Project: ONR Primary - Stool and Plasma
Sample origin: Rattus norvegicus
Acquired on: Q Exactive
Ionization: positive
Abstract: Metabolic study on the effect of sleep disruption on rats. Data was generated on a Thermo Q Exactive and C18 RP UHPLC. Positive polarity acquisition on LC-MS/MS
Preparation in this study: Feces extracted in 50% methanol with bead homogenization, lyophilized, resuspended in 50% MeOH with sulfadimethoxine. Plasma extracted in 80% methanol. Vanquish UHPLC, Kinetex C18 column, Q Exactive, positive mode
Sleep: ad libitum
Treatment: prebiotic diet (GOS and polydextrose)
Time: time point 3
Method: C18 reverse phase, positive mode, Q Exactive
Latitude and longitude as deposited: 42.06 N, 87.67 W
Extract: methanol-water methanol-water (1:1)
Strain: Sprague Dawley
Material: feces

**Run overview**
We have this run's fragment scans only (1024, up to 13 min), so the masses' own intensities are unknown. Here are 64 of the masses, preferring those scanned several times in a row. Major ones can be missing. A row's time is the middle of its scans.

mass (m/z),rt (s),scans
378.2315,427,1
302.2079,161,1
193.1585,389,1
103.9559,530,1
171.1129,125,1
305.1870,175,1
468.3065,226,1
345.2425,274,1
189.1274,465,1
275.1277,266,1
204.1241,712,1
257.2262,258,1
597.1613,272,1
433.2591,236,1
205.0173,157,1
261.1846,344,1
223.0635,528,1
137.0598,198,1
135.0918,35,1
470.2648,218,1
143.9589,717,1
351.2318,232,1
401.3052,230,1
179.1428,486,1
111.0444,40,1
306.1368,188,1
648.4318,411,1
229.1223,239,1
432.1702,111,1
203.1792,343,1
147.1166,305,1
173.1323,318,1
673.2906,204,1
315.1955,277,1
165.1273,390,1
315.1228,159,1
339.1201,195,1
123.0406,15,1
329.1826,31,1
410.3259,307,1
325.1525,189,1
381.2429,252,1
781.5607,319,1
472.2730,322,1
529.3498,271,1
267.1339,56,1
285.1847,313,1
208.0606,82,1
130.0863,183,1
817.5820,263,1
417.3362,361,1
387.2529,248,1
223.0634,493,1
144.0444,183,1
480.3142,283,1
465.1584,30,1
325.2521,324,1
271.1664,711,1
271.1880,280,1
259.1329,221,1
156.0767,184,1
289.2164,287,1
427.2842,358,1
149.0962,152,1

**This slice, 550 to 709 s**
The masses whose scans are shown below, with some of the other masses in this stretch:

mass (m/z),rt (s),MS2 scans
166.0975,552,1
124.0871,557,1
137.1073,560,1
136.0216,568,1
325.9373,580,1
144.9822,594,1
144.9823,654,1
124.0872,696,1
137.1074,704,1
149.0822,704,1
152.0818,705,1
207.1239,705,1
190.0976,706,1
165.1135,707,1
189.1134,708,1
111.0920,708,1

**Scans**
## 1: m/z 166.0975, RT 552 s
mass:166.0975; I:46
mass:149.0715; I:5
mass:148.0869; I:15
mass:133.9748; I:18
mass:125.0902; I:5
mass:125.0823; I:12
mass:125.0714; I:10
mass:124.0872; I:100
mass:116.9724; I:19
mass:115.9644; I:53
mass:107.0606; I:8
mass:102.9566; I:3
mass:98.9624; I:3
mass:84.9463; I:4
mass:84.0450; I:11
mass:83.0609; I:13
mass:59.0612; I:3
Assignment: C8H12N3O+; most likely C8H11N3O as [M+H]+. No structure assigned. Confidence 0.94.
Assigned peaks:
  166.0975 precursor
  149.0715 C8H9N2O+
  148.0869 C8H10N3+
  125.0714 C6H9N2O+
  124.0872 C6H10N3+
  107.0606 C6H7N2+
  84.0450 C4H6NO+
  83.0609 C4H7N2+

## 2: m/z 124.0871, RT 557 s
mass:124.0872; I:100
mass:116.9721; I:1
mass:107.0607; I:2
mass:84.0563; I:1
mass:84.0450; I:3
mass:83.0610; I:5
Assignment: Composition C6H10N3+; not identified further. Confidence 1.00. Likely class: Diazines.
Assigned peaks:
  124.0872 precursor
  107.0607 C6H7N2+
  84.0563 C3H6N3+
  83.0610 C4H7N2+

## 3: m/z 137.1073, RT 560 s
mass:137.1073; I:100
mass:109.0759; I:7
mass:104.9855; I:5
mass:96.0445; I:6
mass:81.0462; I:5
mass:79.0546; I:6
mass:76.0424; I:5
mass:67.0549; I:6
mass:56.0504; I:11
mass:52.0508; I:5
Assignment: Composition C8H13N2+; not identified further. Confidence 1.00.
Assigned peaks:
  137.1073 precursor
  109.0759 C6H9N2+
  79.0546 C6H7+
  67.0549 C5H7+
  56.0504 C3H6N+
Chance of each structure:
  Milameline, CON=CC1=CCCN(C)C1 as [M+H-H2O]+: 0.28
  1-azabicyclo[2.2.2]octane-4-carbonitrile, N#CC12CCN(CC1)CC2 as [M+H]+: 0.08
  9-methyl-4,5-dihydro-1H-1,4-diazonine, CC1=CC=CCNC=CN1 as [M+H]+: 0.03
  something else: 0.61

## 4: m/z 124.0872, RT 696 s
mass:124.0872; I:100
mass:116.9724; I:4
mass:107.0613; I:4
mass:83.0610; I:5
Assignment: Composition C6H10N3+; not identified further. Confidence 0.98.
Assigned peaks:
  124.0872 precursor
  107.0613 C6H7N2+
  83.0610 C4H7N2+

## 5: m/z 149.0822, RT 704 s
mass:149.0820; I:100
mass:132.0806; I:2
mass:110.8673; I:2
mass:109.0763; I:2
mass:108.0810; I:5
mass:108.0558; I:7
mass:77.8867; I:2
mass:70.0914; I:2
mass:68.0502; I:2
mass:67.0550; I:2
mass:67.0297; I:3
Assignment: Composition C7H9N4+; not identified further. Confidence 0.95.
Assigned peaks:
  149.0820 precursor
  109.0763 C6H9N2+
  108.0558 C5H6N3+
  68.0502 C4H6N+
  67.0550 C5H7+
  67.0297 C3H3N2+

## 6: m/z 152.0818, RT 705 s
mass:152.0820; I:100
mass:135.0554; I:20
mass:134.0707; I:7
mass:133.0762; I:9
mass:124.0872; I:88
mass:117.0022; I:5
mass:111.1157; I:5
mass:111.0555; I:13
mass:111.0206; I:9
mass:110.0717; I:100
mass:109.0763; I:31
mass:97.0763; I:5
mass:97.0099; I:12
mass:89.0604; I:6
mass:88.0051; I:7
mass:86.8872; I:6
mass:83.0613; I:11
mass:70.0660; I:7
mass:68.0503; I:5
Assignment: Composition C7H10N3O+; not identified further. Confidence 1.00.
Assigned peaks:
  152.0820 precursor
  135.0554 C7H7N2O+
  134.0707 C7H8N3+
  124.0872 C6H10N3+
  111.0555 C5H7N2O+
  110.0717 C5H8N3+
  109.0763 C6H9N2+
  97.0763 C5H9N2+
  83.0613 C4H7N2+
  70.0660 C4H8N+
  68.0503 C4H6N+

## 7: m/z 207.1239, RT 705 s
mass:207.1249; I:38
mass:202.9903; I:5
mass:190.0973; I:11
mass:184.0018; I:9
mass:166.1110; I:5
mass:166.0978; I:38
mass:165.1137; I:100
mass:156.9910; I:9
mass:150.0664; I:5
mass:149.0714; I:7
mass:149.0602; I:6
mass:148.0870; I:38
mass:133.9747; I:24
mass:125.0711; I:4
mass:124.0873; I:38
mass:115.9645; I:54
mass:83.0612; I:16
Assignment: Composition C10H15N4O+; not identified further. Confidence 0.95.
Assigned peaks:
  207.1249 precursor
  190.0973 C10H12N3O+
  166.0978 C8H12N3O+
  165.1137 C8H13N4+
  150.0664 C7H8N3O+
  149.0714 C8H9N2O+
  148.0870 C8H10N3+
  125.0711 C6H9N2O+
  124.0873 C6H10N3+
  83.0612 C4H7N2+

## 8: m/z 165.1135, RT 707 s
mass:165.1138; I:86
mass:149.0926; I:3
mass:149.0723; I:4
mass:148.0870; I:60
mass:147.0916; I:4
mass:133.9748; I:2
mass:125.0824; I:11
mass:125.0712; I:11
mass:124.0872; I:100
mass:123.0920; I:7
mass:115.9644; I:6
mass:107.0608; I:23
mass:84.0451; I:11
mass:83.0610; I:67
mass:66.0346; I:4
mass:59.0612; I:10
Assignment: Composition C8H13N4+; not identified further. Confidence 1.00.
Assigned peaks:
  165.1138 precursor
  148.0870 C8H10N3+
  125.0824 C5H9N4+
  124.0872 C6H10N3+
  123.0920 C7H11N2+
  107.0608 C6H7N2+
  83.0610 C4H7N2+
  59.0612 C2H7N2+

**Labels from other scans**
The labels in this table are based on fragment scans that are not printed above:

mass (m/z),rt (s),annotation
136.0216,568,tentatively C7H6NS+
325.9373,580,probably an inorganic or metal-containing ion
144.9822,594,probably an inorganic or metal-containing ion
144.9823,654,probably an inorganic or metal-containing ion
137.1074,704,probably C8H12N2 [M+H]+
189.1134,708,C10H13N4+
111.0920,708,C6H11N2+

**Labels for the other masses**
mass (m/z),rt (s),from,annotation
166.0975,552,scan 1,probably C8H11N3O [M+H]+
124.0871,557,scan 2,C6H10N3+
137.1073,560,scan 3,C8H13N2+
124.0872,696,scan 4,C6H10N3+
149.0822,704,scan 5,C7H9N4+
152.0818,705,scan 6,C7H10N3O+
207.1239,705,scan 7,C10H15N4O+
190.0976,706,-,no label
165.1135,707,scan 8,C8H13N4+